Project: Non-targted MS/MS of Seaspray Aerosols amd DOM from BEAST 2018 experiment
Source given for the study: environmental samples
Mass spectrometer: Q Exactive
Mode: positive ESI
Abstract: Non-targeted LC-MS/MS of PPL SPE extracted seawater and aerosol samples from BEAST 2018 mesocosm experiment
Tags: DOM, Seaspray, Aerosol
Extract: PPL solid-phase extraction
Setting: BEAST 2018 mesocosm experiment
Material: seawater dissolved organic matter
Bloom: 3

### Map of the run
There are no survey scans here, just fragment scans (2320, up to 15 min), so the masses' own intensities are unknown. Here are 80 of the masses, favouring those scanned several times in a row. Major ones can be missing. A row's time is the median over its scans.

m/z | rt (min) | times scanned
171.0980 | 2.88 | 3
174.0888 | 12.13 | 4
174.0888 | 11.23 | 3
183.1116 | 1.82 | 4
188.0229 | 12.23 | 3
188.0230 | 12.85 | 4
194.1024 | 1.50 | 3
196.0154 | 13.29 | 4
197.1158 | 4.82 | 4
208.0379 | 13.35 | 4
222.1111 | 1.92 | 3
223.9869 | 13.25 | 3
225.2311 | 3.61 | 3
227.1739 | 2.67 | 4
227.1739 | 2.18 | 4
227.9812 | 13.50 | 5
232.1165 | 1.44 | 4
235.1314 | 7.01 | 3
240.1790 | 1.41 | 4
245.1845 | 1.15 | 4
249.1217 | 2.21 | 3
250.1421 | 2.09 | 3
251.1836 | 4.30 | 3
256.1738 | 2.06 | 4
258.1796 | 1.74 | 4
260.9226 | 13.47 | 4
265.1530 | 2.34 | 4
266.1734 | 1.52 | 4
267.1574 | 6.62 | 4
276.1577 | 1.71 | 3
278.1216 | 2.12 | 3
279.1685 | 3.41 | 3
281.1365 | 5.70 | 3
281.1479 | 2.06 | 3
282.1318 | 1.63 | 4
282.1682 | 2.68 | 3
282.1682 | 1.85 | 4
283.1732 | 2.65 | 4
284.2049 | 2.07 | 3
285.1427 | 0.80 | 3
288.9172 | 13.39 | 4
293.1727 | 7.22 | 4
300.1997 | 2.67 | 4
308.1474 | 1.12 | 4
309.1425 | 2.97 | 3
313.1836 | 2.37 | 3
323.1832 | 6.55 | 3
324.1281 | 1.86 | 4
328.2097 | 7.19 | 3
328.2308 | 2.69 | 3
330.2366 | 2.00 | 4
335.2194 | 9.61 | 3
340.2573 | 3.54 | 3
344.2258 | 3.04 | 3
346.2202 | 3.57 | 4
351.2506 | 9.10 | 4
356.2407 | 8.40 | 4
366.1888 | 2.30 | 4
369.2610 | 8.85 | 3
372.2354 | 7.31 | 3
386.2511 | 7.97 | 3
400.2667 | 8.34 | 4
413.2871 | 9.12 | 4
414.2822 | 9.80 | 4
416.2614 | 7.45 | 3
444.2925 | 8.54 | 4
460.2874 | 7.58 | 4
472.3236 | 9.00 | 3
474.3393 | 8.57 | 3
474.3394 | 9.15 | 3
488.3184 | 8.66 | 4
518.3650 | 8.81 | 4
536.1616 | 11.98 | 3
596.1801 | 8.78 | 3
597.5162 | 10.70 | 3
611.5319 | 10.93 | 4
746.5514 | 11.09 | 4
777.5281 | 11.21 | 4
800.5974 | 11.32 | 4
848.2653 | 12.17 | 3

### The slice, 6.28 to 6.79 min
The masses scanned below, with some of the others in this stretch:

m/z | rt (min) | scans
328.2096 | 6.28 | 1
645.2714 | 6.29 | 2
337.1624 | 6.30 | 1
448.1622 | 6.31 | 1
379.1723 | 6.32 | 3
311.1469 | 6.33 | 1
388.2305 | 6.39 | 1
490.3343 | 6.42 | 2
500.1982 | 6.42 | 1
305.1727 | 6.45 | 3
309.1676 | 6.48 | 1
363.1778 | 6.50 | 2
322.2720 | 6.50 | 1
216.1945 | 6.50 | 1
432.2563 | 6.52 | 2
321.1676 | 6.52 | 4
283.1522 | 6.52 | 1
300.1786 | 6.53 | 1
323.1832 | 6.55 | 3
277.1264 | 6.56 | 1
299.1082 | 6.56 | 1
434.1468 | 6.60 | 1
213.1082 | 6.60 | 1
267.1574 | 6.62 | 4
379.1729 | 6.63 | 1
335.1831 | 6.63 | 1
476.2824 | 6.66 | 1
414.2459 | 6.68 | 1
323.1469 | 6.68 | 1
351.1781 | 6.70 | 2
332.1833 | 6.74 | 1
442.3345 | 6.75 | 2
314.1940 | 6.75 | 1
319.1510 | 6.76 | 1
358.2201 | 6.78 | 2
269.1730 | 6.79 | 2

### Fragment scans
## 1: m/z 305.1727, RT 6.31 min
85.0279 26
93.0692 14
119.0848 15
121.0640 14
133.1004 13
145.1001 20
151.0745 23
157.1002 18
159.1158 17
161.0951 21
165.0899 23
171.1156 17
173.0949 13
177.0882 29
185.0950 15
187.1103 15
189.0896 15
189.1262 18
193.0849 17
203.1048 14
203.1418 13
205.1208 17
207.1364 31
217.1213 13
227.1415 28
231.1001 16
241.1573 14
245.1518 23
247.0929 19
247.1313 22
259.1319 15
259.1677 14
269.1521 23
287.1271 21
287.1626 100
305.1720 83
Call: Composition C18H25O4+; not identified further.
Peaks:
  305.1720 = precursor
  287.1626 = C18H23O3+
  269.1521 = C18H21O2+
  259.1677 = C17H23O2+
  259.1319 = C16H19O3+
  247.1313 = C15H19O3+
  245.1518 = C16H21O2+
  241.1573 = C17H21O+
  231.1001 = C14H15O3+
  227.1415 = C16H19O+
  217.1213 = C14H17O2+
  207.1364 = C13H19O2+
  205.1208 = C13H17O2+
  203.1418 = C14H19O+
  203.1048 = C13H15O2+
  193.0849 = C11H13O3+
  189.1262 = C13H17O+
  189.0896 = C12H13O2+
  187.1103 = C13H15O+
  185.0950 = C13H13O+
  173.0949 = C12H13O+
  171.1156 = C13H15+
  165.0899 = C10H13O2+
  161.0951 = C11H13O+
  159.1158 = C12H15+
  157.1002 = C12H13+
  151.0745 = C9H11O2+
  145.1001 = C11H13+
  133.1004 = C10H13+
  121.0640 = C8H9O+
  119.0848 = C9H11+
  93.0692 = C7H9+
  85.0279 = C4H5O2+
Ranked candidates for C18H24O4 [M+H]+:
  CC(C=CC1(O)C(C)=C(C2CC2)C(=O)CC1(C)C)=CC(=O)O 0.15
  C=CCC1=C(C)C(O)(C=CC(C)=CC(=O)O)C(C)(C)CC1=O 0.09
  CC1CCC2C3=C1C(=O)OC3(O)C1(C)CC(=O)CC1CC2C 0.06
  none of these 0.70

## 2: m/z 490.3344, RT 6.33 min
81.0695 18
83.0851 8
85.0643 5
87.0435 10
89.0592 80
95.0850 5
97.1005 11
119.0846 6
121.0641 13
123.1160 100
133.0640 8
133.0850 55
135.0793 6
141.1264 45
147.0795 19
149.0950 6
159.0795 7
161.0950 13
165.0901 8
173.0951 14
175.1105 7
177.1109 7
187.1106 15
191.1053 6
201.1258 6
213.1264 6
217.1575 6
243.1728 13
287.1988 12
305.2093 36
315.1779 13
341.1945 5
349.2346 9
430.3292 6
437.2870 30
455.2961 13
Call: Ion C25H48NO8+, likely [M+NH4]+ of C25H44O8; structure open.
Peaks:
  455.2961 = C25H43O7+
  437.2870 = C25H41O6+
  315.1779 = C16H27O6+
  243.1728 = C17H23O+
  217.1575 = C15H21O+
  213.1264 = C15H17O+
  201.1258 = C14H17O+
  191.1053 = C12H15O2+
  187.1106 = C13H15O+
  177.1109 = C8H17O4+
  175.1105 = C12H15O+
  173.0951 = C12H13O+
  165.0901 = C10H13O2+
  161.0950 = C11H13O+
  159.0795 = C11H11O+
  149.0950 = C10H13O+
  147.0795 = C10H11O+
  141.1264 = C9H17O+
  135.0793 = C9H11O+
  133.0850 = C6H13O3+
  133.0640 = C9H9O+
  123.1160 = C9H15+
  121.0641 = C8H9O+
  119.0846 = C9H11+
  97.1005 = C7H13+
  95.0850 = C7H11+
  89.0592 = C4H9O2+
  87.0435 = C4H7O2+
  85.0643 = C5H9O+
  83.0851 = C6H11+
  81.0695 = C6H9+

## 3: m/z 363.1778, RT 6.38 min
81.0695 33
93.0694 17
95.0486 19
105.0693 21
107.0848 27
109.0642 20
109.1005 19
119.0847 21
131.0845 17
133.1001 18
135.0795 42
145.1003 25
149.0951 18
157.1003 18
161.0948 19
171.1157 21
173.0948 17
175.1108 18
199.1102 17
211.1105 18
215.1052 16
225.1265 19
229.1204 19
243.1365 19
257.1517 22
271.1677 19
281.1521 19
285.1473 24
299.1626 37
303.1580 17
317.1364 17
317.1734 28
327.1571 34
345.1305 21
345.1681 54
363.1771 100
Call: Composition C20H27O6+; not identified further.
Peaks:
  363.1771 = precursor
  345.1681 = C20H25O5+
  327.1571 = C20H23O4+
  317.1734 = C19H25O4+
  317.1364 = C18H21O5+
  303.1580 = C18H23O4+
  299.1626 = C19H23O3+
  285.1473 = C18H21O3+
  281.1521 = C19H21O2+
  271.1677 = C18H23O2+
  257.1517 = C17H21O2+
  243.1365 = C16H19O2+
  229.1204 = C15H17O2+
  225.1265 = C16H17O+
  215.1052 = C14H15O2+
  211.1105 = C15H15O+
  199.1102 = C14H15O+
  175.1108 = C12H15O+
  173.0948 = C12H13O+
  171.1157 = C13H15+
  161.0948 = C11H13O+
  157.1003 = C12H13+
  149.0951 = C10H13O+
  145.1003 = C11H13+
  135.0795 = C9H11O+
  133.1001 = C10H13+
  131.0845 = C10H11+
  119.0847 = C9H11+
  109.1005 = C8H13+
  109.0642 = C7H9O+
  107.0848 = C8H11+
  105.0693 = C8H9+
  95.0486 = C6H7O+
  93.0694 = C7H9+
  81.0695 = C6H9+
Ranked candidates for C20H26O6 [M+H]+:
  Nodosin, C=C1C(=O)C23CC1CC(O)C2C12COC(O)C1C(C)(C)CCC2OC3=O 0.06
  C=C(C)C1CCC2=CC3(CC(C)(O)CC(=O)C(O3)C(C)C(=O)C1)OC2=O 0.06
  none of these 0.88

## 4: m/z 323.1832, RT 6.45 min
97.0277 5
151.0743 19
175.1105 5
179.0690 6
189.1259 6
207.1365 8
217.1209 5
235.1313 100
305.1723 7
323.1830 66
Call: Composition C18H27O5+; not identified further.
Peaks:
  323.1830 = precursor
  305.1723 = C18H25O4+
  235.1313 = C14H19O3+
  217.1209 = C14H17O2+
  207.1365 = C13H19O2+
  189.1259 = C13H17O+
  179.0690 = C10H11O3+
  175.1105 = C12H15O+
  151.0743 = C9H11O2+
  97.0277 = C5H5O2+

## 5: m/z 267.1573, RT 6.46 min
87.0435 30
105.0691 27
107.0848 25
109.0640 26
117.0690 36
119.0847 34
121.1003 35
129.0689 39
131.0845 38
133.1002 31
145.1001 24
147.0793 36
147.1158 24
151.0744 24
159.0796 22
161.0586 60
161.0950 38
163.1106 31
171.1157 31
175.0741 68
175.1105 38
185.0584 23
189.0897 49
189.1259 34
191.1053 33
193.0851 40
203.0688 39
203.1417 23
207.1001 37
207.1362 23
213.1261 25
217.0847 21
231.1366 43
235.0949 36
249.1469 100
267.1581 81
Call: Composition C15H23O4+; not identified further.
Peaks:
  267.1581 = precursor
  249.1469 = C15H21O3+
  231.1366 = C15H19O2+
  213.1261 = C15H17O+
  207.1362 = C13H19O2+
  207.1001 = C12H15O3+
  203.1417 = C14H19O+
  193.0851 = C11H13O3+
  191.1053 = C12H15O2+
  189.1259 = C13H17O+
  189.0897 = C12H13O2+
  175.1105 = C12H15O+
  171.1157 = C13H15+
  163.1106 = C11H15O+
  161.0950 = C11H13O+
  151.0744 = C9H11O2+
  147.1158 = C11H15+
  147.0793 = C10H11O+
  145.1001 = C11H13+
  133.1002 = C10H13+
  131.0845 = C10H11+
  129.0689 = C10H9+
  121.1003 = C9H13+
  119.0847 = C9H11+
  117.0690 = C9H9+
  109.0640 = C7H9O+
  107.0848 = C8H11+
  105.0691 = C8H9+
  87.0435 = C4H7O2+

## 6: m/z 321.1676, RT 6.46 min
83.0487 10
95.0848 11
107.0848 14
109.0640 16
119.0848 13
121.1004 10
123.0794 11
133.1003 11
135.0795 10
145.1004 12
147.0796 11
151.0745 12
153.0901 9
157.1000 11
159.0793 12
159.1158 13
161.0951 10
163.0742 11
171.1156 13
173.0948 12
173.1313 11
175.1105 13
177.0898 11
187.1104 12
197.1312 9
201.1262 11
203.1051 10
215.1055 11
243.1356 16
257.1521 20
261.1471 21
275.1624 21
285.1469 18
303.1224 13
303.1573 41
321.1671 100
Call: Composition C18H25O5+; not identified further.
Peaks:
  321.1671 = precursor
  303.1573 = C18H23O4+
  285.1469 = C18H21O3+
  275.1624 = C17H23O3+
  261.1471 = C16H21O3+
  257.1521 = C17H21O2+
  243.1356 = C16H19O2+
  215.1055 = C14H15O2+
  203.1051 = C13H15O2+
  201.1262 = C14H17O+
  197.1312 = C15H17+
  187.1104 = C13H15O+
  177.0898 = C11H13O2+
  175.1105 = C12H15O+
  173.1313 = C13H17+
  173.0948 = C12H13O+
  171.1156 = C13H15+
  163.0742 = C10H11O2+
  161.0951 = C11H13O+
  159.1158 = C12H15+
  159.0793 = C11H11O+
  157.1000 = C12H13+
  153.0901 = C9H13O2+
  151.0745 = C9H11O2+
  147.0796 = C10H11O+
  145.1004 = C11H13+
  135.0795 = C9H11O+
  133.1003 = C10H13+
  123.0794 = C8H11O+
  121.1004 = C9H13+
  119.0848 = C9H11+
  109.0640 = C7H9O+
  107.0848 = C8H11+
  95.0848 = C7H11+
  83.0487 = C5H7O+

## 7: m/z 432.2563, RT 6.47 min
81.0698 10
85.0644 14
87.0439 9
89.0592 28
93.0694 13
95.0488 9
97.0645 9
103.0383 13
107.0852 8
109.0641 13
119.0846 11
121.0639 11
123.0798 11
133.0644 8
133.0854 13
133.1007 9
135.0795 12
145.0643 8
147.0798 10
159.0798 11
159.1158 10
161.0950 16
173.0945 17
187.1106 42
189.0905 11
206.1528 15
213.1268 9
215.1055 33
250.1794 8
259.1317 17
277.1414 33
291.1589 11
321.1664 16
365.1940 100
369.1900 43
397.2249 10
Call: Ion C21H38NO8+, likely [M+NH4]+ of C21H34O8; structure open.
Peaks:
  365.1940 = C20H29O6+
  250.1794 = C15H24NO2+
  215.1055 = C14H15O2+
  213.1268 = C15H17O+
  206.1528 = C13H20NO+
  189.0905 = C12H13O2+
  187.1106 = C13H15O+
  173.0945 = C12H13O+
  161.0950 = C11H13O+
  159.1158 = C12H15+
  159.0798 = C11H11O+
  147.0798 = C10H11O+
  145.0643 = C10H9O+
  135.0795 = C9H11O+
  133.1007 = C10H13+
  133.0854 = C6H13O3+
  133.0644 = C9H9O+
  123.0798 = C8H11O+
  121.0639 = C8H9O+
  119.0846 = C9H11+
  109.0641 = C7H9O+
  107.0852 = C8H11+
  103.0383 = C4H7O3+
  97.0645 = C6H9O+
  95.0488 = C6H7O+
  93.0694 = C7H9+
  89.0592 = C4H9O2+
  87.0439 = C4H7O2+
  85.0644 = C5H9O+
  81.0698 = C6H9+

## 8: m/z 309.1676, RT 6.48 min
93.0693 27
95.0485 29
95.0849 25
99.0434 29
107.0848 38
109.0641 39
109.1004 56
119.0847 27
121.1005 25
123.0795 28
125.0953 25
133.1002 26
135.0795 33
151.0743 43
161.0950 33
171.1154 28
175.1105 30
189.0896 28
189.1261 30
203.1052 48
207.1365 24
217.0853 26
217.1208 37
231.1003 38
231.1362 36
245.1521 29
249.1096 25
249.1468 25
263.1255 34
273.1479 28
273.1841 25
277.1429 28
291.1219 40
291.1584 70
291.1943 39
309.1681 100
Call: Composition C17H25O5+; not identified further.
Peaks:
  309.1681 = precursor
  263.1255 = C15H19O4+
  249.1468 = C15H21O3+
  249.1096 = C14H17O4+
  245.1521 = C16H21O2+
  231.1362 = C15H19O2+
  231.1003 = C14H15O3+
  217.1208 = C14H17O2+
  207.1365 = C13H19O2+
  203.1052 = C13H15O2+
  189.1261 = C13H17O+
  189.0896 = C12H13O2+
  175.1105 = C12H15O+
  171.1154 = C13H15+
  161.0950 = C11H13O+
  151.0743 = C9H11O2+
  135.0795 = C9H11O+
  133.1002 = C10H13+
  125.0953 = C8H13O+
  123.0795 = C8H11O+
  121.1005 = C9H13+
  119.0847 = C9H11+
  109.1004 = C8H13+
  109.0641 = C7H9O+
  107.0848 = C8H11+
  99.0434 = C5H7O2+
  95.0849 = C7H11+
  95.0485 = C6H7O+
  93.0693 = C7H9+

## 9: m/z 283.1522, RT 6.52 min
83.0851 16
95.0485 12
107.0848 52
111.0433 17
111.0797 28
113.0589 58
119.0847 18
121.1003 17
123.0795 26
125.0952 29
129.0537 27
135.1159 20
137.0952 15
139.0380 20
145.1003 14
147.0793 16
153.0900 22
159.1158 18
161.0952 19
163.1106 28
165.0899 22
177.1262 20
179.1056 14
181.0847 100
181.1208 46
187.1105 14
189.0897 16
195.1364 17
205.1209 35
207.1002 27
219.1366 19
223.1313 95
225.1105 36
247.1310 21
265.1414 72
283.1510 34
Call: Composition C15H23O5+; not identified further.
Peaks:
  283.1510 = precursor
  265.1414 = C15H21O4+
  247.1310 = C15H19O3+
  225.1105 = C12H17O4+
  223.1313 = C13H19O3+
  219.1366 = C14H19O2+
  207.1002 = C12H15O3+
  205.1209 = C13H17O2+
  195.1364 = C12H19O2+
  189.0897 = C12H13O2+
  187.1105 = C13H15O+
  181.1208 = C11H17O2+
  181.0847 = C10H13O3+
  179.1056 = C11H15O2+
  177.1262 = C12H17O+
  165.0899 = C10H13O2+
  163.1106 = C11H15O+
  161.0952 = C11H13O+
  159.1158 = C12H15+
  153.0900 = C9H13O2+
  147.0793 = C10H11O+
  145.1003 = C11H13+
  139.0380 = C7H7O3+
  137.0952 = C9H13O+
  135.1159 = C10H15+
  129.0537 = C6H9O3+
  125.0952 = C8H13O+
  123.0795 = C8H11O+
  121.1003 = C9H13+
  119.0847 = C9H11+
  113.0589 = C6H9O2+
  111.0797 = C7H11O+
  111.0433 = C6H7O2+
  107.0848 = C8H11+
  95.0485 = C6H7O+
  83.0851 = C6H11+

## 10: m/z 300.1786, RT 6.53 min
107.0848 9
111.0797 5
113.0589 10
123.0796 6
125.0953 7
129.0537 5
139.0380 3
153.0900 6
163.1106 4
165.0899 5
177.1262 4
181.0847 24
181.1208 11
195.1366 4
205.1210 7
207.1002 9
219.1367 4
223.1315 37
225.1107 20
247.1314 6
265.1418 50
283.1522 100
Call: Ion C15H26NO5+, likely [M+NH4]+ of C15H22O5; structure open.
Peaks:
  283.1522 = C15H23O5+
  265.1418 = C15H21O4+
  247.1314 = C15H19O3+
  225.1107 = C12H17O4+
  223.1315 = C13H19O3+
  207.1002 = C12H15O3+
  205.1210 = C13H17O2+
  181.1208 = C11H17O2+
  181.0847 = C10H13O3+
  177.1262 = C12H17O+
  165.0899 = C10H13O2+
  163.1106 = C11H15O+
  153.0900 = C9H13O2+
  129.0537 = C6H9O3+
  125.0953 = C8H13O+
  123.0796 = C8H11O+
  113.0589 = C6H9O2+
  111.0797 = C7H11O+
  107.0848 = C8H11+

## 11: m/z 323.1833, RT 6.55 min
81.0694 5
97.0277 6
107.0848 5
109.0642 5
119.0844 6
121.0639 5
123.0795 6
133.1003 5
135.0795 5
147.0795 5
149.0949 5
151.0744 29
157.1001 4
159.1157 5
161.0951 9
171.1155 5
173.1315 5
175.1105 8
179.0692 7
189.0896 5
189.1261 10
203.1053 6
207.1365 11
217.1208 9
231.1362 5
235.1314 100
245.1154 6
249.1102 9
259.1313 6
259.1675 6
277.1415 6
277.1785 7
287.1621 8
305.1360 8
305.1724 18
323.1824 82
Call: Composition C18H27O5+; not identified further.
Peaks:
  323.1824 = precursor
  305.1724 = C18H25O4+
  287.1621 = C18H23O3+
  277.1785 = C17H25O3+
  277.1415 = C16H21O4+
  259.1675 = C17H23O2+
  259.1313 = C16H19O3+
  249.1102 = C14H17O4+
  245.1154 = C15H17O3+
  235.1314 = C14H19O3+
  231.1362 = C15H19O2+
  217.1208 = C14H17O2+
  207.1365 = C13H19O2+
  203.1053 = C13H15O2+
  189.1261 = C13H17O+
  189.0896 = C12H13O2+
  179.0692 = C10H11O3+
  175.1105 = C12H15O+
  173.1315 = C13H17+
  171.1155 = C13H15+
  161.0951 = C11H13O+
  159.1157 = C12H15+
  157.1001 = C12H13+
  151.0744 = C9H11O2+
  149.0949 = C10H13O+
  147.0795 = C10H11O+
  135.0795 = C9H11O+
  133.1003 = C10H13+
  123.0795 = C8H11O+
  121.0639 = C8H9O+
  119.0844 = C9H11+
  109.0642 = C7H9O+
  107.0848 = C8H11+
  97.0277 = C5H5O2+
  81.0694 = C6H9+

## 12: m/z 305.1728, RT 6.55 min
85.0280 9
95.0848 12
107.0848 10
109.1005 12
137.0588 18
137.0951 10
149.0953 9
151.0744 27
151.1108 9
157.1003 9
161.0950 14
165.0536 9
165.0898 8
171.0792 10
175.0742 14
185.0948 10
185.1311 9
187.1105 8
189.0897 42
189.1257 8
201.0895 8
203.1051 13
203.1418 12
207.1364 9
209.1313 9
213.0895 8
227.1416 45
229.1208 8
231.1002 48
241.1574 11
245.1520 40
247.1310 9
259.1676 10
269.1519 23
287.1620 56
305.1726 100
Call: Composition C18H25O4+; not identified further.
Peaks:
  305.1726 = precursor
  287.1620 = C18H23O3+
  269.1519 = C18H21O2+
  259.1676 = C17H23O2+
  247.1310 = C15H19O3+
  245.1520 = C16H21O2+
  241.1574 = C17H21O+
  231.1002 = C14H15O3+
  229.1208 = C15H17O2+
  227.1416 = C16H19O+
  209.1313 = C16H17+
  207.1364 = C13H19O2+
  203.1418 = C14H19O+
  203.1051 = C13H15O2+
  201.0895 = C13H13O2+
  189.1257 = C13H17O+
  189.0897 = C12H13O2+
  187.1105 = C13H15O+
  185.1311 = C14H17+
  185.0948 = C13H13O+
  175.0742 = C11H11O2+
  171.0792 = C12H11O+
  165.0898 = C10H13O2+
  165.0536 = C9H9O3+
  161.0950 = C11H13O+
  157.1003 = C12H13+
  151.1108 = C10H15O+
  151.0744 = C9H11O2+
  149.0953 = C10H13O+
  137.0951 = C9H13O+
  137.0588 = C8H9O2+
  109.1005 = C8H13+
  107.0848 = C8H11+
  95.0848 = C7H11+
  85.0280 = C4H5O2+

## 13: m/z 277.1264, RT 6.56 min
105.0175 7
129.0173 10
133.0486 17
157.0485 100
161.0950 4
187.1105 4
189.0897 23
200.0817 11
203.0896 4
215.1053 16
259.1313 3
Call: [M+H]+ of C12H20O7, probably Triethyl citrate, CCOC(=O)CC(O)(CC(=O)OCC)C(=O)OCC. Likely class: Carboxylic acids and derivatives.
Peaks:
  203.0896 = C9H15O5+
  157.0485 = C7H9O4+
  133.0486 = C5H9O4+
  129.0173 = C5H5O4+
  105.0175 = C3H5O4+
Ranked candidates for C12H20O7 [M+H]+:
  Triethyl citrate, CCOC(=O)CC(O)(CC(=O)OCC)C(=O)OCC 0.86
  none of these 0.14

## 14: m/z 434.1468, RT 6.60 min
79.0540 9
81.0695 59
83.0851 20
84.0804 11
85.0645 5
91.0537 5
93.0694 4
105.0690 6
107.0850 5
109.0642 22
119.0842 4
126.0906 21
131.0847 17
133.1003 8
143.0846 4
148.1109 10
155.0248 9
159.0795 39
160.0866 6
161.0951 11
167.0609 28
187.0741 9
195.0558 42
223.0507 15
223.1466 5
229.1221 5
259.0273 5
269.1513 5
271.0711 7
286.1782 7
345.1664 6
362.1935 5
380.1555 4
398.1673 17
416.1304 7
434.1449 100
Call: Small ions: 148.1109 C10H14N+, 143.0846 C11H11+, 133.1003 C10H13+, 131.0847 C10H11+, 126.0906 C7H12NO+, 109.0642 C7H9O+, 107.0850 C8H11+, 105.0690 C8H9+, 93.0694 C7H9+, 91.0537 C7H7+, 85.0645 C5H9O+, 84.0804 C5H10N+, 83.0851 C6H11+, 81.0695 C6H9+, 79.0540 C6H7+.

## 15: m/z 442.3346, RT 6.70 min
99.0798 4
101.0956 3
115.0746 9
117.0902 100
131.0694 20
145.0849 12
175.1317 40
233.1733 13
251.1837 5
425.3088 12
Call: [M+NH4]+ of C21H44O8, probably PPG (7), CC(O)COC(C)COC(C)COC(C)COC(C)COC(C)COC(C)CO. Likely class: Organooxygen compounds.
Peaks:
  425.3088 = C21H45O8+
  251.1837 = C12H27O5+
  233.1733 = C12H25O4+
  175.1317 = C9H19O3+
  145.0849 = C7H13O3+
  131.0694 = C6H11O3+
  117.0902 = C6H13O2+
  115.0746 = C6H11O2+
  99.0798 = C6H11O+
Ranked candidates for C21H44O8 [M+NH4]+:
  PPG (7), CC(O)COC(C)COC(C)COC(C)COC(C)COC(C)COC(C)CO 0.75
  CC(O)COCC(C)OCC(C)OCC(C)OCC(C)OCC(C)OCC(C)O 0.04
  none of these 0.21

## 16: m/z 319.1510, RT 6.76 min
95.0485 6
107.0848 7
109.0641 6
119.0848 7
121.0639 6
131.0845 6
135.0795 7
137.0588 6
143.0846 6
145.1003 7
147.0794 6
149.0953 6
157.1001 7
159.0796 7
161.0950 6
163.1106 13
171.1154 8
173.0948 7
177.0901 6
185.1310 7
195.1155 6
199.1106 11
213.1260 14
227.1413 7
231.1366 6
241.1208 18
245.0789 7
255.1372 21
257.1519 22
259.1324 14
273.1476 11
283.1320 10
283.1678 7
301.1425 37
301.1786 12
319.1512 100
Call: Ion C18H23O5+, likely [M+H]+ of C18H22O5; structure open.
Peaks:
  319.1512 = precursor
  283.1320 = C18H19O3+
  273.1476 = C17H21O3+
  257.1519 = C17H21O2+
  255.1372 = C17H19O2+
  245.0789 = C14H13O4+
  241.1208 = C16H17O2+
  231.1366 = C15H19O2+
  227.1413 = C16H19O+
  213.1260 = C15H17O+
  199.1106 = C14H15O+
  195.1155 = C15H15+
  185.1310 = C14H17+
  177.0901 = C11H13O2+
  173.0948 = C12H13O+
  171.1154 = C13H15+
  163.1106 = C11H15O+
  161.0950 = C11H13O+
  159.0796 = C11H11O+
  157.1001 = C12H13+
  149.0953 = C10H13O+
  147.0794 = C10H11O+
  145.1003 = C11H13+
  143.0846 = C11H11+
  137.0588 = C8H9O2+
  135.0795 = C9H11O+
  131.0845 = C10H11+
  121.0639 = C8H9O+
  119.0848 = C9H11+
  109.0641 = C7H9O+
  107.0848 = C8H11+
  95.0485 = C6H7O+

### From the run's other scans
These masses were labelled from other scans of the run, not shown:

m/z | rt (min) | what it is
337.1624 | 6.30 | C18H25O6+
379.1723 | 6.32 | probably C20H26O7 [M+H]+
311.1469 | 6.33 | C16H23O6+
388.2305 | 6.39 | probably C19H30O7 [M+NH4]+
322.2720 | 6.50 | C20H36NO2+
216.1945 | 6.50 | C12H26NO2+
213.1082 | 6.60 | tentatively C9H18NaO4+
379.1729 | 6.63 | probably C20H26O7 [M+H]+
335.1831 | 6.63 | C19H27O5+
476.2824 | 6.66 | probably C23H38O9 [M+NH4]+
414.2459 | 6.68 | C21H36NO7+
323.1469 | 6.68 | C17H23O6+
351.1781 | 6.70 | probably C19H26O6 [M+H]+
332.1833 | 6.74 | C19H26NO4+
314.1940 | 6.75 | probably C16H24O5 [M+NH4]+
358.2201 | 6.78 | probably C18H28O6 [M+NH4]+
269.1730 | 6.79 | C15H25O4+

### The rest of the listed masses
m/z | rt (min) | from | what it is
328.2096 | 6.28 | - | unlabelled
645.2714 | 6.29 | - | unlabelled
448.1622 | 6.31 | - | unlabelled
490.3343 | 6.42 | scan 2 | probably C25H44O8 [M+NH4]+
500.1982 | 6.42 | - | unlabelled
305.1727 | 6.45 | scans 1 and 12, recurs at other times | C18H25O4+ (perhaps background, or a peak's tail)
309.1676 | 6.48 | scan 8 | C17H25O5+
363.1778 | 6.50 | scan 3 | C20H27O6+
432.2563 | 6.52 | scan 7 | probably C21H34O8 [M+NH4]+
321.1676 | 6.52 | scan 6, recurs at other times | C18H25O5+ (perhaps background, or a peak's tail)
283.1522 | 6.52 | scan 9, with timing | probably [M+H]+ of the molecule that gives 300.1786 (C15H22O5)
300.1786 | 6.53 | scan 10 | probably C15H22O5 [M+NH4]+
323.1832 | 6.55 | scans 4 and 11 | C18H27O5+
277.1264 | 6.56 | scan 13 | likely Triethyl citrate, C12H20O7 [M+H]+, usually a lab contaminant
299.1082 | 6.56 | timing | probably [M+Na]+ of the molecule that gives 277.1264 (likely Triethyl citrate), usually a lab contaminant
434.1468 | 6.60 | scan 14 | unlabelled
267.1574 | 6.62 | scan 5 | C15H23O4+, in a PEG-type series, so probably a contaminant
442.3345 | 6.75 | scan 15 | likely PPG (7), C21H44O8 [M+NH4]+, usually a lab contaminant
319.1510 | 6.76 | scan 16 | probably C18H22O5 [M+H]+

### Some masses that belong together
- At 6.53 min, 2 masses probably come from one molecule, C15H22O5: 300.1786 [M+NH4]+ and 283.1522 [M+H]+.
- At 6.56 min, 2 masses probably come from one molecule, likely Triethyl citrate (C12H20O7), usually a lab contaminant: 277.1264 [M+H]+ and 299.1082 [M+Na]+.